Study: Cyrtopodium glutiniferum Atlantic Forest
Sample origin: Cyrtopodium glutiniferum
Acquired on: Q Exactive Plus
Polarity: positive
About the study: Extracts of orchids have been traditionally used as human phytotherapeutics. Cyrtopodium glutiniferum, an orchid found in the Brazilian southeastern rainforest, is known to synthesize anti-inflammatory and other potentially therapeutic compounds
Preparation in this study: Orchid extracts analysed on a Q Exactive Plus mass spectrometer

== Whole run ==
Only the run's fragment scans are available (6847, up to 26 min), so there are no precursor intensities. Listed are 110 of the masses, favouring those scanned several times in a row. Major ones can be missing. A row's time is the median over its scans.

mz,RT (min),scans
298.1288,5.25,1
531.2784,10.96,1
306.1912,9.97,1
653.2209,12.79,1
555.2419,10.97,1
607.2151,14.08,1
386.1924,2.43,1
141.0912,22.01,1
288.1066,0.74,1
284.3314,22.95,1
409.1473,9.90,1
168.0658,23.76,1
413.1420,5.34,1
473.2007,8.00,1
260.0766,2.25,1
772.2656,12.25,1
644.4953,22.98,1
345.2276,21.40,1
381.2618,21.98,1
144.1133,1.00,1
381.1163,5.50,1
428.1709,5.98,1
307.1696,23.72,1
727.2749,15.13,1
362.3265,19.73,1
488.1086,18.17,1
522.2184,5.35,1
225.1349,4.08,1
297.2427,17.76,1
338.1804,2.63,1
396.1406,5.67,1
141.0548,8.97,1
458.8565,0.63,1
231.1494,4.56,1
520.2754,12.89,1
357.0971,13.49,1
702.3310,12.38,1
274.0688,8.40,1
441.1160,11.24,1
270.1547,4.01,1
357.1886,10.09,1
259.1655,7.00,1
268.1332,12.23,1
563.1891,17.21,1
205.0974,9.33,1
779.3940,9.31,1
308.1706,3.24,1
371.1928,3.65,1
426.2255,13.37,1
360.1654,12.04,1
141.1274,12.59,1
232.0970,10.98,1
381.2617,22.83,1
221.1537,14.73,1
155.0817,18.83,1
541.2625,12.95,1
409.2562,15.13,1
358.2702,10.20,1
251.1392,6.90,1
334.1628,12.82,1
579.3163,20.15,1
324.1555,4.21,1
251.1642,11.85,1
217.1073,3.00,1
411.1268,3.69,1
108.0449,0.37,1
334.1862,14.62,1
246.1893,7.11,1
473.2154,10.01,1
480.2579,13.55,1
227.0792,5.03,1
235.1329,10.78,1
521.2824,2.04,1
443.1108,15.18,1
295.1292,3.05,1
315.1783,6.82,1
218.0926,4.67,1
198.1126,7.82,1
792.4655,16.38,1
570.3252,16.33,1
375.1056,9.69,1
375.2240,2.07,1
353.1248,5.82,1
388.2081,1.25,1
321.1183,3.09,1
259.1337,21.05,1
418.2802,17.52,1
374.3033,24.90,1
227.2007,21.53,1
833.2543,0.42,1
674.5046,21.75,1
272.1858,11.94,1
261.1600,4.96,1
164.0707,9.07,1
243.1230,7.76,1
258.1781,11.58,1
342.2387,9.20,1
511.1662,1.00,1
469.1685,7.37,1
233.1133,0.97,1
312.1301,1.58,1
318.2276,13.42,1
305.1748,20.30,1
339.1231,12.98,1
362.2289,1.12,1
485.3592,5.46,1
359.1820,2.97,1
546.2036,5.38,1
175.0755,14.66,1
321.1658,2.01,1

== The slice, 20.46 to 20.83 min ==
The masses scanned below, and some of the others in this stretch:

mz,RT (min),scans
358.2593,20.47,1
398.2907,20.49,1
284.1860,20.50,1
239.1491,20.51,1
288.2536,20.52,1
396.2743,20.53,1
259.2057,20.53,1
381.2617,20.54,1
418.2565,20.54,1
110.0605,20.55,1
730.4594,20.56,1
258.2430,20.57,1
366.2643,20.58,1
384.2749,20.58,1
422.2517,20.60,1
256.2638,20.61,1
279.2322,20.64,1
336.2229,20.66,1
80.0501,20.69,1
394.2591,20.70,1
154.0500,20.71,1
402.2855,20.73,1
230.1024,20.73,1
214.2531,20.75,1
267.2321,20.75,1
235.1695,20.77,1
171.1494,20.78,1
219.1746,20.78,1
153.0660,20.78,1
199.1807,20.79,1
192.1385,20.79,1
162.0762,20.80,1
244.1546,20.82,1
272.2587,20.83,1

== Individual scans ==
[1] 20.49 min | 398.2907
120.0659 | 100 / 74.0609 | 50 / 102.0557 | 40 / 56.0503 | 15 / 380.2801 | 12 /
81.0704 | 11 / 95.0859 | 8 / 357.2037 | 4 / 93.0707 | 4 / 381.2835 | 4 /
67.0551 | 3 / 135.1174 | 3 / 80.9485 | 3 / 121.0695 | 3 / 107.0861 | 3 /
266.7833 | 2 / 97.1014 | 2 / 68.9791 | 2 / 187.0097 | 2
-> C22H40NO5+; most likely C22H39NO5 as [M+H]+. No structure assigned. Confidence 0.80.
Assigned peaks:
- 380.2801: C22H38NO4+ loss of H2O
- 120.0659: C4H10NO3+
- 102.0557: C4H8NO2+
- 95.0859: C7H11+
- 81.0704: C6H9+
- 74.0609: C3H8NO+
- 56.0503: C3H6N+

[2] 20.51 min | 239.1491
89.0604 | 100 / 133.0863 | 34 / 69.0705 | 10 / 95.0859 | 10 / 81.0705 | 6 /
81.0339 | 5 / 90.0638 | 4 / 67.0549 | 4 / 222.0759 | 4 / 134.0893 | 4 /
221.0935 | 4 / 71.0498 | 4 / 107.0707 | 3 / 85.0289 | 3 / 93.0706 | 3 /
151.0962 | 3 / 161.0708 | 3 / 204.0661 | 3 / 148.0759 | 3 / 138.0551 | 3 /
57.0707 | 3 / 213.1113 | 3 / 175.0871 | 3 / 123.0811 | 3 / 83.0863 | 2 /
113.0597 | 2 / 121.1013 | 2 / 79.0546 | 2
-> C10H23O6+; most likely C10H22O6 as [M+H]+. No structure assigned. Confidence 0.97.
Assigned peaks:
- 133.0863: C6H13O3+
- 95.0859: C7H11+
- 89.0604: C4H9O2+
- 81.0705: C6H9+
- 81.0339: C5H5O+
- 69.0705: C5H9+
- 67.0549: C5H7+
Ranked candidates for C10H22O6 [M+H]+:
- pentaethylene glycol, OCCOCCOCCOCCOCCO, p=0.41
- none of these, p=0.59

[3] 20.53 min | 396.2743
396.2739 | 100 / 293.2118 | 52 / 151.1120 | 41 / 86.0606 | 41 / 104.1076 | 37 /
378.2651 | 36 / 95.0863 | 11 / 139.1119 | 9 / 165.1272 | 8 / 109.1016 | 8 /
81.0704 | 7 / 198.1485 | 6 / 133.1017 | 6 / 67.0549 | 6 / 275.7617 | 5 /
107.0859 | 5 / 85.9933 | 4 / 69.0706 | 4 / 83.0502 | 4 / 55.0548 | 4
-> Ion formula C22H38NO5+; adduct and structure open. Confidence 0.94.
Assigned peaks:
- 396.2739: C22H38NO5+ (precursor)
- 378.2651: C22H36NO4+ loss of H2O
- 293.2118: C18H29O3+
- 165.1272: C11H17O+
- 151.1120: C10H15O+
- 139.1119: C9H15O+
- 133.1017: C10H13+
- 109.1016: C8H13+
- 107.0859: C8H11+
- 104.1076: C5H14NO+
- 95.0863: C7H11+
- 86.0606: C4H8NO+
- 83.0502: C5H7O+
- 81.0704: C6H9+
- 69.0706: C5H9+
- 67.0549: C5H7+
- 55.0548: C4H7+

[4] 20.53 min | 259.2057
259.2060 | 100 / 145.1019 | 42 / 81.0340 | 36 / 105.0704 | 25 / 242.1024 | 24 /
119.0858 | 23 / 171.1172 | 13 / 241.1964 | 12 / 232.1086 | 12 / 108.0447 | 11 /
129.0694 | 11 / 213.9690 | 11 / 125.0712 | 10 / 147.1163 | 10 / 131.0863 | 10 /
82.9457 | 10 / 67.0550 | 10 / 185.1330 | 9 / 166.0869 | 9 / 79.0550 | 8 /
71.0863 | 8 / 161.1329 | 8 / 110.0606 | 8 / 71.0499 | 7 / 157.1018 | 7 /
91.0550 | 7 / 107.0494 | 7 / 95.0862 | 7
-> Ion formula C18H27O+; adduct and structure open. Confidence 0.99.
Assigned peaks:
- 259.2060: C18H27O+ (precursor)
- 241.1964: C18H25+ loss of H2O
- 185.1330: C14H17+ loss of C4H10O
- 171.1172: C13H15+ loss of C5H12O
- 161.1329: C12H17+ loss of C6H10O
- 157.1018: C12H13+
- 145.1019: C11H13+
- 131.0863: C10H11+
- 119.0858: C9H11+
- 107.0494: C7H7O+
- 105.0704: C8H9+
- 95.0862: C7H11+
- 91.0550: C7H7+
- 81.0340: C5H5O+
- 79.0550: C6H7+
- 71.0863: C5H11+
- 71.0499: C4H7O+
- 67.0550: C5H7+

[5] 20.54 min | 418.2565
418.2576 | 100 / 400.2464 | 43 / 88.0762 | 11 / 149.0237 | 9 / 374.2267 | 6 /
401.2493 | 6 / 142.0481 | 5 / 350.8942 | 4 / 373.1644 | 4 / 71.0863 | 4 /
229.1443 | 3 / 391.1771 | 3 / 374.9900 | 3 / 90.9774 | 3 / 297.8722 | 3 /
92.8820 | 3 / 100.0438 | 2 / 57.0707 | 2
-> C22H37NNaO5+; most likely C22H37NO5 as [M+Na]+. No structure assigned. Confidence 0.78.
Assigned peaks:
- 418.2576: C22H37NNaO5+ (precursor)
- 400.2464: C22H35NNaO4+ loss of H2O
- 229.1443: C12H21O4+
- 149.0237: C8H5O3+
- 142.0481: C4H9NNaO3+
- 88.0762: C4H10NO+
- 71.0863: C5H11+
- 57.0707: C4H9+

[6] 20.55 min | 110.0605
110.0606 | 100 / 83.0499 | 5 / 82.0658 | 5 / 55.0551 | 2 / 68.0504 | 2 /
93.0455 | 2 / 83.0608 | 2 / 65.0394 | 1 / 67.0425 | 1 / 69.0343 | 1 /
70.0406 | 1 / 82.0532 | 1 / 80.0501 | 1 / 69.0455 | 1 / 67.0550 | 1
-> Ion formula C6H8NO+; adduct and structure open. Confidence 0.95.
Assigned peaks:
- 110.0606: C6H8NO+ (precursor)
- 83.0499: C5H7O+ loss of HCN
- 82.0658: C5H8N+ loss of CO
- 80.0501: C5H6N+ loss of CH2O
- 69.0343: C4H5O+ loss of C2H3N
- 68.0504: C4H6N+ loss of C2H2O
- 67.0550: C5H7+ loss of HNCO
- 65.0394: C5H5+ loss of CH3NO
- 55.0551: C4H7+ loss of C2HNO

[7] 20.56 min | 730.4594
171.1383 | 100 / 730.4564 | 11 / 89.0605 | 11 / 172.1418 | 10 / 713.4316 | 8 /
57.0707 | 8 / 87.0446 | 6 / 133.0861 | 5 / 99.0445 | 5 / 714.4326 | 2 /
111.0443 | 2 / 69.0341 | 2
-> [M+NH4]+ of C34H64O15; a weak lead is CCCCCCCC(=O)OCCOCCOCCOCCOCCOCCOCCOCCOCCOCCOC(=O)CCCCC(=O)O or something close to it. Confidence 0.51.
Assigned peaks:
- 730.4564: C34H68NO15+ (precursor)
- 171.1383: C10H19O2+
- 133.0861: C6H13O3+
- 99.0445: C5H7O2+
- 89.0605: C4H9O2+
- 87.0446: C4H7O2+
- 57.0707: C4H9+
Ranked candidates for C34H64O15 [M+NH4]+:
- CCCCCCCC(=O)OCCOCCOCCOCCOCCOCCOCCOCCOCCOCCOC(=O)CCCCC(=O)O, p=0.42
- CCCCC(CC)C(=O)OCCOCCOCCOCCOCCOCCOCCOCCOCCOCCOC(=O)CCCCC(=O)O, p=0.14
- none of these, p=0.44

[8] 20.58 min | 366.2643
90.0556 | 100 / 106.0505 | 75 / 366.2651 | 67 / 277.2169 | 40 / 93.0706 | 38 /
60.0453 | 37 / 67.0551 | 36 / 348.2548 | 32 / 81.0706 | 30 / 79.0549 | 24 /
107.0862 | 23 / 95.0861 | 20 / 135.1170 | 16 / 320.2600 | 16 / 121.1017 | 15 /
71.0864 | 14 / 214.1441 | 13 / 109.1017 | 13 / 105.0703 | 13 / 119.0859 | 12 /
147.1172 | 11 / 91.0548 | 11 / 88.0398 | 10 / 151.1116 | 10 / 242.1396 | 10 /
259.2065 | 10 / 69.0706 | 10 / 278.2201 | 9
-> Ion formula C21H36NO4+; adduct and structure open. Confidence 1.00.
Assigned peaks:
- 366.2651: C21H36NO4+ (precursor)
- 348.2548: C21H34NO3+ loss of H2O
- 320.2600: C20H34NO2+ loss of CH2O2
- 277.2169: C18H29O2+ loss of C3H7NO2
- 259.2065: C18H27O+
- 242.1396: C12H20NO4+
- 214.1441: C11H20NO3+
- 151.1116: C10H15O+
- 147.1172: C11H15+
- 135.1170: C10H15+
- 121.1017: C9H13+
- 119.0859: C9H11+
- 109.1017: C8H13+
- 107.0862: C8H11+
- 106.0505: C3H8NO3+
- 105.0703: C8H9+
- 95.0861: C7H11+
- 93.0706: C7H9+
- 91.0548: C7H7+
- 90.0556: C3H8NO2+
- 88.0398: C3H6NO2+
- 81.0706: C6H9+
- 79.0549: C6H7+
- 71.0864: C5H11+
- 69.0706: C5H9+
- 67.0551: C5H7+
- 60.0453: C2H6NO+

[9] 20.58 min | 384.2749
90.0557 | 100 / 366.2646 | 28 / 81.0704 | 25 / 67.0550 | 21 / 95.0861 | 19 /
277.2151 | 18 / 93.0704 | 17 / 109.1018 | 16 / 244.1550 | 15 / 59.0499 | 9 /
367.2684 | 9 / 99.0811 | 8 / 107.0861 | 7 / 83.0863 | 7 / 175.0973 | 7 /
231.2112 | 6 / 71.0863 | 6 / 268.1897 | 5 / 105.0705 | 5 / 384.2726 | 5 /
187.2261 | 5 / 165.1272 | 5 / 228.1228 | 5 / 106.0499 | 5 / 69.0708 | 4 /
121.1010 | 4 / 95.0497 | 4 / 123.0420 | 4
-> C21H38NO5+; most likely C21H37NO5 as [M+H]+. No structure assigned. Confidence 0.85.
Assigned peaks:
- 384.2726: C21H38NO5+ (precursor)
- 366.2646: C21H36NO4+ loss of H2O
- 244.1550: C12H22NO4+
- 231.2112: C17H27+
- 175.0973: C8H15O4+
- 165.1272: C11H17O+
- 121.1010: C9H13+
- 109.1018: C8H13+
- 107.0861: C8H11+
- 106.0499: C3H8NO3+
- 105.0705: C8H9+
- 99.0811: C6H11O+
- 95.0861: C7H11+
- 95.0497: C6H7O+
- 93.0704: C7H9+
- 90.0557: C3H8NO2+
- 83.0863: C6H11+
- 81.0704: C6H9+
- 71.0863: C5H11+
- 69.0708: C5H9+
- 67.0550: C5H7+
- 59.0499: C3H7O+

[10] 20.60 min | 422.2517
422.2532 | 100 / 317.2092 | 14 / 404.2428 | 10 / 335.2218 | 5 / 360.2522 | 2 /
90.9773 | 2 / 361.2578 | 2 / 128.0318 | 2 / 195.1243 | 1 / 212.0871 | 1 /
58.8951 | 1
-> C21H37NNaO6+; most likely C21H37NO6 as [M+Na]+. No structure assigned. Confidence 0.96.
Assigned peaks:
- 422.2532: C21H37NNaO6+ (precursor)
- 404.2428: C21H35NNaO5+ loss of H2O
- 360.2522: C20H35NNaO3+ loss of CH2O3
- 317.2092: C18H30NaO3+
- 195.1243: C8H19O5+
- 128.0318: C3H7NNaO3+

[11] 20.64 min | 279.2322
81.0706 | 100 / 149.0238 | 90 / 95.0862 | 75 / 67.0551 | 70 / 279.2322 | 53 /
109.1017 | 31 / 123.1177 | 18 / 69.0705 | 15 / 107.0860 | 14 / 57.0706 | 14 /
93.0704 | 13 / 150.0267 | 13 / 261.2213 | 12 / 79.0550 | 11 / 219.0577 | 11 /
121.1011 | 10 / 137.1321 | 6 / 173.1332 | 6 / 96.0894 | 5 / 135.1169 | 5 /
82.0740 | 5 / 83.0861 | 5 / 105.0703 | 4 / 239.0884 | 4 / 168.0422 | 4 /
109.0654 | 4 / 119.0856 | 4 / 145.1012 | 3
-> Ion formula C18H31O2+; adduct and structure open. Confidence 1.00. Likely class: Fatty Acyls.
Assigned peaks:
- 279.2322: C18H31O2+ (precursor)
- 137.1321: C10H17+
- 135.1169: C10H15+
- 123.1177: C9H15+
- 121.1011: C9H13+
- 109.1017: C8H13+
- 107.0860: C8H11+
- 105.0703: C8H9+
- 95.0862: C7H11+
- 93.0704: C7H9+
- 83.0861: C6H11+
- 81.0706: C6H9+
- 79.0550: C6H7+
- 69.0705: C5H9+
- 67.0551: C5H7+
- 57.0706: C4H9+

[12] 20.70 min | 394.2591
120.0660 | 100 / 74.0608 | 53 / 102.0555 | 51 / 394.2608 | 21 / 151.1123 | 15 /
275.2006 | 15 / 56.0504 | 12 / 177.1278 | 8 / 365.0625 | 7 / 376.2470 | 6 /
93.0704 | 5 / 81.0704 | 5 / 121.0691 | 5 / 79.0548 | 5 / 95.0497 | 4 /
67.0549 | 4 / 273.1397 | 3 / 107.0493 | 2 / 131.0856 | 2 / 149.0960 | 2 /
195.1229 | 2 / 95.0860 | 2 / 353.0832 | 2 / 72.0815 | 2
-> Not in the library, but it fragments like FA 18:3 amide of threonine offset by +13.9793 = +O -H2. Formula C22H35NO5, [M+H]+. Suggests CH2 oxidized to a carbonyl. The scaffold is a hypothesis.
Assigned peaks:
- 394.2608: C22H36NO5+ (precursor)
- 177.1278: C12H17O+
- 149.0960: C10H13O+
- 131.0856: C10H11+
- 120.0660: C4H10NO3+
- 107.0493: C7H7O+
- 102.0555: C4H8NO2+
- 95.0860: C7H11+
- 95.0497: C6H7O+
- 93.0704: C7H9+
- 81.0704: C6H9+
- 79.0548: C6H7+
- 74.0608: C3H8NO+
- 72.0815: C4H10N+
- 67.0549: C5H7+
- 56.0504: C3H6N+

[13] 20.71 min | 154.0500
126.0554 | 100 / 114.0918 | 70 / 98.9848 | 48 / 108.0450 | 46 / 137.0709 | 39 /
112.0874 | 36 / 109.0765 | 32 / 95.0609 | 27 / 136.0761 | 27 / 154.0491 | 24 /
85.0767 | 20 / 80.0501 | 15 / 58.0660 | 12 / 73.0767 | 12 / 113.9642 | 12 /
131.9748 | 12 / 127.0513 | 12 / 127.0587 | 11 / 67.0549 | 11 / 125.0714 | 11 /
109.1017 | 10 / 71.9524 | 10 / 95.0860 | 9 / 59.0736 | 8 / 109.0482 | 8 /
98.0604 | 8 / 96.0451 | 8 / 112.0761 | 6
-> C7H8NO3+; most likely C7H7NO3 as [M+H]+. No structure assigned. Some main peaks are unassigned, so the spectrum may be mixed.

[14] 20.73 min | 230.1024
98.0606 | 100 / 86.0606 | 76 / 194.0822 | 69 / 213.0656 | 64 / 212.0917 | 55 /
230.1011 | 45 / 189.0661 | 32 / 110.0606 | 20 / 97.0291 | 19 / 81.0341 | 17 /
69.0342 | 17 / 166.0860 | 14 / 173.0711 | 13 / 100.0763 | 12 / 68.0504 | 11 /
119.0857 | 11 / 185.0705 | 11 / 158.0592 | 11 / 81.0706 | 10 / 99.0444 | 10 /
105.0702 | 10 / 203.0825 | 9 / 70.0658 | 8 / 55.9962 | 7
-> Ion formula C10H16NO5+; adduct and structure open. Confidence 0.99.
Assigned peaks:
- 230.1011: C10H16NO5+ (precursor)
- 212.0917: C10H14NO4+ loss of H2O
- 194.0822: C10H12NO3+ loss of 2 H2O
- 166.0860: C9H12NO2+ loss of CH2O2 + H2O
- 119.0857: C9H11+
- 110.0606: C6H8NO+
- 105.0702: C8H9+
- 100.0763: C5H10NO+
- 99.0444: C5H7O2+
- 98.0606: C5H8NO+
- 97.0291: C5H5O2+
- 86.0606: C4H8NO+
- 81.0706: C6H9+
- 81.0341: C5H5O+
- 70.0658: C4H8N+
- 69.0342: C4H5O+
- 68.0504: C4H6N+

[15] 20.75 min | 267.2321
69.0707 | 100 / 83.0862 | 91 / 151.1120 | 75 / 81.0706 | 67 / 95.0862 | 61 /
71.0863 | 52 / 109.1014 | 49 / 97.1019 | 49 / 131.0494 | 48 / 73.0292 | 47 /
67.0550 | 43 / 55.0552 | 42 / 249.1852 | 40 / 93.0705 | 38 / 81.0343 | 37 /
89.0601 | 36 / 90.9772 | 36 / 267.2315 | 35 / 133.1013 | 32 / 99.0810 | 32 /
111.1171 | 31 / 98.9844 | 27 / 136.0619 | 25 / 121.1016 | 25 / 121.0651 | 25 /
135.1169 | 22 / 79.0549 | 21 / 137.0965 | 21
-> C17H31O2+; most likely C17H30O2 as [M+H]+. No structure assigned. Confidence 0.94.
Assigned peaks:
- 267.2315: C17H31O2+ (precursor)
- 151.1120: C10H15O+
- 137.0965: C9H13O+
- 135.1169: C10H15+
- 133.1013: C10H13+
- 121.1016: C9H13+
- 121.0651: C8H9O+
- 111.1171: C8H15+
- 109.1014: C8H13+
- 99.0810: C6H11O+
- 97.1019: C7H13+
- 95.0862: C7H11+
- 93.0705: C7H9+
- 83.0862: C6H11+
- 81.0706: C6H9+
- 81.0343: C5H5O+
- 79.0549: C6H7+
- 73.0292: C3H5O2+
- 71.0863: C5H11+
- 69.0707: C5H9+
- 67.0550: C5H7+
- 55.0552: C4H7+

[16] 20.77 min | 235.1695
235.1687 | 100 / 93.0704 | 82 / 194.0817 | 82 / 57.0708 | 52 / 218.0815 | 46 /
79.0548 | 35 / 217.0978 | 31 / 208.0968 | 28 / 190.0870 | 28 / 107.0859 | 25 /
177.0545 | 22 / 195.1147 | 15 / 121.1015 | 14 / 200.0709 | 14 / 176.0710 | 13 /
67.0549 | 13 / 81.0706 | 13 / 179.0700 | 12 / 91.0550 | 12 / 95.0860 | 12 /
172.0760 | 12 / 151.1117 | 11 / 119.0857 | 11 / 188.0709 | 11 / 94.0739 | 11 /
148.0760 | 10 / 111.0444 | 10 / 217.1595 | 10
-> Losses from the precursor: H2O to 217.1595. Fragments with one fitting formula: 121.1015 C9H13+, 119.0857 C9H11+, 111.0444 C6H7O2+, 107.0859 C8H11+, 95.0860 C7H11+, 93.0704 C7H9+, 91.0550 C7H7+, 81.0706 C6H9+, 79.0548 C6H7+, 67.0549 C5H7+.

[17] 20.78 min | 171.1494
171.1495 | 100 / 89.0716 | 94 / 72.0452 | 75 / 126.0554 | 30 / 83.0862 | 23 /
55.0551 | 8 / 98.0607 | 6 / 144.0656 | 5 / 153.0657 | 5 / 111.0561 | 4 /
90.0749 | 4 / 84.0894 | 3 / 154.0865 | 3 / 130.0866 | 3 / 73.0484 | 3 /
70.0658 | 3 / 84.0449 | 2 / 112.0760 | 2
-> C9H19N2O+; most likely C9H18N2O as [M+H]+. No structure assigned. Confidence 0.95.
Assigned peaks:
- 171.1495: C9H19N2O+ (precursor)
- 98.0607: C5H8NO+ loss of C4H11N
- 89.0716: C3H9N2O+ loss of C6H10
- 83.0862: C6H11+ loss of C3H8N2O
- 72.0452: C3H6NO+ loss of C6H13N
- 55.0551: C4H7+
Ranked candidates for C9H18N2O [M+H]+:
- 3-Cyclohexyl-1,1-dimethylurea, CN(C)C(=O)NC1CCCCC1, p=0.20
- none of these, p=0.80

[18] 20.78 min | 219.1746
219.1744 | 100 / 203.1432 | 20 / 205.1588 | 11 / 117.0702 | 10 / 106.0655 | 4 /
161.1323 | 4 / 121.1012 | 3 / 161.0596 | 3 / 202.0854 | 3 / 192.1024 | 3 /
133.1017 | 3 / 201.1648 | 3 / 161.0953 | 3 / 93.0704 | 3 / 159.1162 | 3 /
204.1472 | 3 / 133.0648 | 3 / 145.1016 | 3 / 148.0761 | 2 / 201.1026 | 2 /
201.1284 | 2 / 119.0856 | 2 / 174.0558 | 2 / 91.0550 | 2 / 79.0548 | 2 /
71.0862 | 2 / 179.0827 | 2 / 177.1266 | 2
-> Ion formula C15H23O+; adduct and structure open. Confidence 1.00.
Assigned peaks:
- 219.1744: C15H23O+ (precursor)
- 205.1588: C14H21O+ loss of CH2
- 203.1432: C14H19O+ loss of CH4
- 201.1648: C15H21+ loss of H2O
- 161.1323: C12H17+ loss of C3H6O
- 145.1016: C11H13+ loss of C4H10O
- 133.1017: C10H13+ loss of C5H10O
- 133.0648: C9H9O+ loss of C6H14
- 121.1012: C9H13+ loss of C6H10O
- 119.0856: C9H11+
- 117.0702: C9H9+
- 93.0704: C7H9+
- 91.0550: C7H7+
- 79.0548: C6H7+
- 71.0862: C5H11+
Ranked candidates for C15H24O2 [M+H-H2O]+:
- 3,5-Di-tert-butyl-4-hydroxybenzyl alcohol, CC(C)(C)c1cc(CO)cc(C(C)(C)C)c1O, p=0.07
- 2,6-di-tert-butyl-4-methoxyphenol, COc1cc(C(C)(C)C)c(O)c(C(C)(C)C)c1, p=0.04
- none of these, p=0.89

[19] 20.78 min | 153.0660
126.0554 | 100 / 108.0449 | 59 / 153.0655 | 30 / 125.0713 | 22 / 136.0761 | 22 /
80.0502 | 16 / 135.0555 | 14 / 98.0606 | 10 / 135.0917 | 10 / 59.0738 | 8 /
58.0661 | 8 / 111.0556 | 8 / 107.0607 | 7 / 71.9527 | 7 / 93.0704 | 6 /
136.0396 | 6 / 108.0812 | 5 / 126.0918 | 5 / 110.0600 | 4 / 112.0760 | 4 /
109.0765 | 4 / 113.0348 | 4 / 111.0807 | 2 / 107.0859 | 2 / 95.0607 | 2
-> Ion formula C7H9N2O2+; adduct and structure open. Confidence 0.99.
Assigned peaks:
- 153.0655: C7H9N2O2+ (precursor)
- 136.0396: C7H6NO2+ loss of NH3
- 135.0555: C7H7N2O+ loss of H2O
- 126.0554: C6H8NO2+ loss of HCN
- 125.0713: C6H9N2O+ loss of CO
- 111.0556: C5H7N2O+ loss of C2H2O
- 110.0600: C6H8NO+ loss of HNCO
- 108.0449: C6H6NO+ loss of CH3NO
- 107.0607: C6H7N2+ loss of CH2O2
- 98.0606: C5H8NO+ loss of C2HNO
- 80.0502: C5H6N+ loss of C2H3NO2

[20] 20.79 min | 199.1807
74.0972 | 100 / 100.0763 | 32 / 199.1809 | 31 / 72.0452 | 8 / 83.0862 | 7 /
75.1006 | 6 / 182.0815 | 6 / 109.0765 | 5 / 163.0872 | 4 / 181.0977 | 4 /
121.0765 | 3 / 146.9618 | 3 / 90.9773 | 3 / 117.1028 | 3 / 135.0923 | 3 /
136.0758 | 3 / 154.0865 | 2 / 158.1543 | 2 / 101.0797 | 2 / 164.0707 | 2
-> C11H23N2O+; most likely C11H22N2O as [M+H]+. No structure assigned. Confidence 0.98.
Assigned peaks:
- 199.1809: C11H23N2O+ (precursor)
- 109.0765: C6H9N2+
- 100.0763: C5H10NO+ loss of C6H13N
- 83.0862: C6H11+
- 74.0972: C4H12N+
- 72.0452: C3H6NO+
Ranked candidates for C11H22N2O [M+H]+:
- 3-cyclohexyl-1,1-diethylurea, CCN(CC)C(=O)NC1CCCCC1, p=0.17
- 3-(cyclopentylmethyl)-1,1-diethylurea, CCN(CC)C(=O)NCC1CCCC1, p=0.05
- none of these, p=0.78

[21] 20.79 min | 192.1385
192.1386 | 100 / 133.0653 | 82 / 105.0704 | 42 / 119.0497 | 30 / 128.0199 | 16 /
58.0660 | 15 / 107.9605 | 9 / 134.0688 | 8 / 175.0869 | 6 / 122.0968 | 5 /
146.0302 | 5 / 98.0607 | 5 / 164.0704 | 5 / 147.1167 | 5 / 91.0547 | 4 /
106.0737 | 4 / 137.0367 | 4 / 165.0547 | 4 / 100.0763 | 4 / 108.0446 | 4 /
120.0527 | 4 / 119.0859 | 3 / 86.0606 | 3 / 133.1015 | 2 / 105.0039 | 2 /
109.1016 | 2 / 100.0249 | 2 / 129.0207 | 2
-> Ion formula C12H18NO+; adduct and structure open. Confidence 0.99.
Assigned peaks:
- 192.1386: C12H18NO+ (precursor)
- 147.1167: C11H15+ loss of CH3NO
- 133.0653: C9H9O+ loss of C3H9N
- 122.0968: C8H12N+ loss of C4H6O
- 119.0497: C8H7O+ loss of C4H11N
- 108.0446: C6H6NO+ loss of C6H12
- 105.0704: C8H9+ loss of C4H9NO
- 100.0763: C5H10NO+ loss of C7H8
- 98.0607: C5H8NO+ loss of C7H10
- 91.0547: C7H7+
- 58.0660: C3H8N+

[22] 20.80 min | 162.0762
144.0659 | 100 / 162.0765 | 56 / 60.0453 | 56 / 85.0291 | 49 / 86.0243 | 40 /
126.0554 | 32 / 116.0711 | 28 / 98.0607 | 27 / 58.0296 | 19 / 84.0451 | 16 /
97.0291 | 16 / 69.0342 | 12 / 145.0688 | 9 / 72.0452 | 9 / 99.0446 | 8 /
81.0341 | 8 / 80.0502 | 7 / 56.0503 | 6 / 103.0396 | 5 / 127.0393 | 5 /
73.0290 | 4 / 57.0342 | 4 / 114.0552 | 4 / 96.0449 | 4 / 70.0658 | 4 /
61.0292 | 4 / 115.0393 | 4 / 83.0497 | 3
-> Ion formula C6H12NO4+; adduct and structure open. Confidence 1.00.
Assigned peaks:
- 162.0765: C6H12NO4+ (precursor)
- 144.0659: C6H10NO3+ loss of H2O
- 127.0393: C6H7O3+ loss of H2O + NH3
- 126.0554: C6H8NO2+ loss of 2 H2O
- 116.0711: C5H10NO2+ loss of CH2O2
- 114.0552: C5H8NO2+ loss of CH4O2
- 103.0396: C4H7O3+ loss of C2H5NO
- 99.0446: C5H7O2+ loss of CH5NO2
- 98.0607: C5H8NO+ loss of CH2O2 + H2O
- 97.0291: C5H5O2+
- 96.0449: C5H6NO+
- 86.0243: C3H4NO2+ loss of C3H8O2
- 85.0291: C4H5O2+ loss of C2H7NO2
- 84.0451: C4H6NO+ loss of C2H6O3
- 81.0341: C5H5O+
- 80.0502: C5H6N+
- 73.0290: C3H5O2+ loss of C3H7NO2
- 72.0452: C3H6NO+ loss of C3H6O3
- 70.0658: C4H8N+ loss of C2H4O4
- 69.0342: C4H5O+ loss of C2H7NO3
- 60.0453: C2H6NO+
- 58.0296: C2H4NO+
- 57.0342: C3H5O+
- 56.0503: C3H6N+
Ranked candidates:
- 2-amino-3,4,5,6-tetrahydroxyhexanal, NC(C=O)C(O)C(O)C(O)CO as [M+H-H2O]+, p=0.11
- Glucosamine, NC1C(O)OC(CO)C(O)C1O as [M+H-H2O]+, p=0.05
- 3-amino-2,3-dideoxy-scyllo-inosose, NC1CC(=O)C(O)C(O)C1O as [M+H]+, p=0.03
- none of these, p=0.81

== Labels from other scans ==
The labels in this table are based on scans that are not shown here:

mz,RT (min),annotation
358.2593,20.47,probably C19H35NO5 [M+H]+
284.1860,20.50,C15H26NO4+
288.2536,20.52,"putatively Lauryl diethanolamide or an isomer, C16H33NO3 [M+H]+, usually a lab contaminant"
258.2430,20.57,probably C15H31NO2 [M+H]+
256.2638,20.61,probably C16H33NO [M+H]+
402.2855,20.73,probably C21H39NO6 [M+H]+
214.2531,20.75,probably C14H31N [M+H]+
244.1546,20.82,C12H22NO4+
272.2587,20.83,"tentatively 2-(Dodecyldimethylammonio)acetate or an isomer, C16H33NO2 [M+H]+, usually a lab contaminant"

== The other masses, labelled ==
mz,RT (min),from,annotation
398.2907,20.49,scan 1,probably C22H39NO5 [M+H]+
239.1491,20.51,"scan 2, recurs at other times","probably C10H22O6 [M+H]+ (perhaps background, or a peak's tail)"
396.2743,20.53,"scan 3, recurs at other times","C22H38NO5+ (perhaps background, or a peak's tail)"
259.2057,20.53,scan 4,C18H27O+
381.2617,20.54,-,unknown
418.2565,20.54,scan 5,probably C22H37NO5 [M+Na]+
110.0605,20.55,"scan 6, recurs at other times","C6H8NO+ (perhaps background, or a peak's tail)"
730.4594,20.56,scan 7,"tentatively CCCCCCCC(=O)OCCOCCOCCOCCOCCOCCOCCOCCOCCOCCOC(=O)CCCCC(=O)O or an isomer, C34H64O15 [M+NH4]+, usually a lab contaminant"
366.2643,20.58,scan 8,C21H36NO4+
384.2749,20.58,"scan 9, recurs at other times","probably C21H37NO5 [M+H]+ (perhaps background, or a peak's tail)"
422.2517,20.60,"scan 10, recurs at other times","probably C21H37NO6 [M+Na]+ (perhaps background, or a peak's tail)"
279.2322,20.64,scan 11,C18H31O2+
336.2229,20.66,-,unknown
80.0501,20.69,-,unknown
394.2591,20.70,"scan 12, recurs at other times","probably C22H35NO5 [M+H]+ (perhaps background, or a peak's tail)"
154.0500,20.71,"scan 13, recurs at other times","probably C7H7NO3 [M+H]+ (the spectrum may be mixed) (perhaps background, or a peak's tail)"
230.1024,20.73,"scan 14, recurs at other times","C10H16NO5+ (perhaps background, or a peak's tail)"
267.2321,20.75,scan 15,probably C17H30O2 [M+H]+
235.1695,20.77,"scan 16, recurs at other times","unknown (perhaps background, or a peak's tail)"
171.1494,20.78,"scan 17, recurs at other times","probably C9H18N2O [M+H]+ (perhaps background, or a peak's tail)"
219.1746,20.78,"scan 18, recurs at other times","C15H23O+ (perhaps background, or a peak's tail)"
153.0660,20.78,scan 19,C7H9N2O2+
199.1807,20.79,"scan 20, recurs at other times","probably C11H22N2O [M+H]+ (perhaps background, or a peak's tail)"
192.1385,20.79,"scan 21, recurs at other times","C12H18NO+ (perhaps background, or a peak's tail)"
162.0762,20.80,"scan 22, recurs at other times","C6H12NO4+ (perhaps background, or a peak's tail)"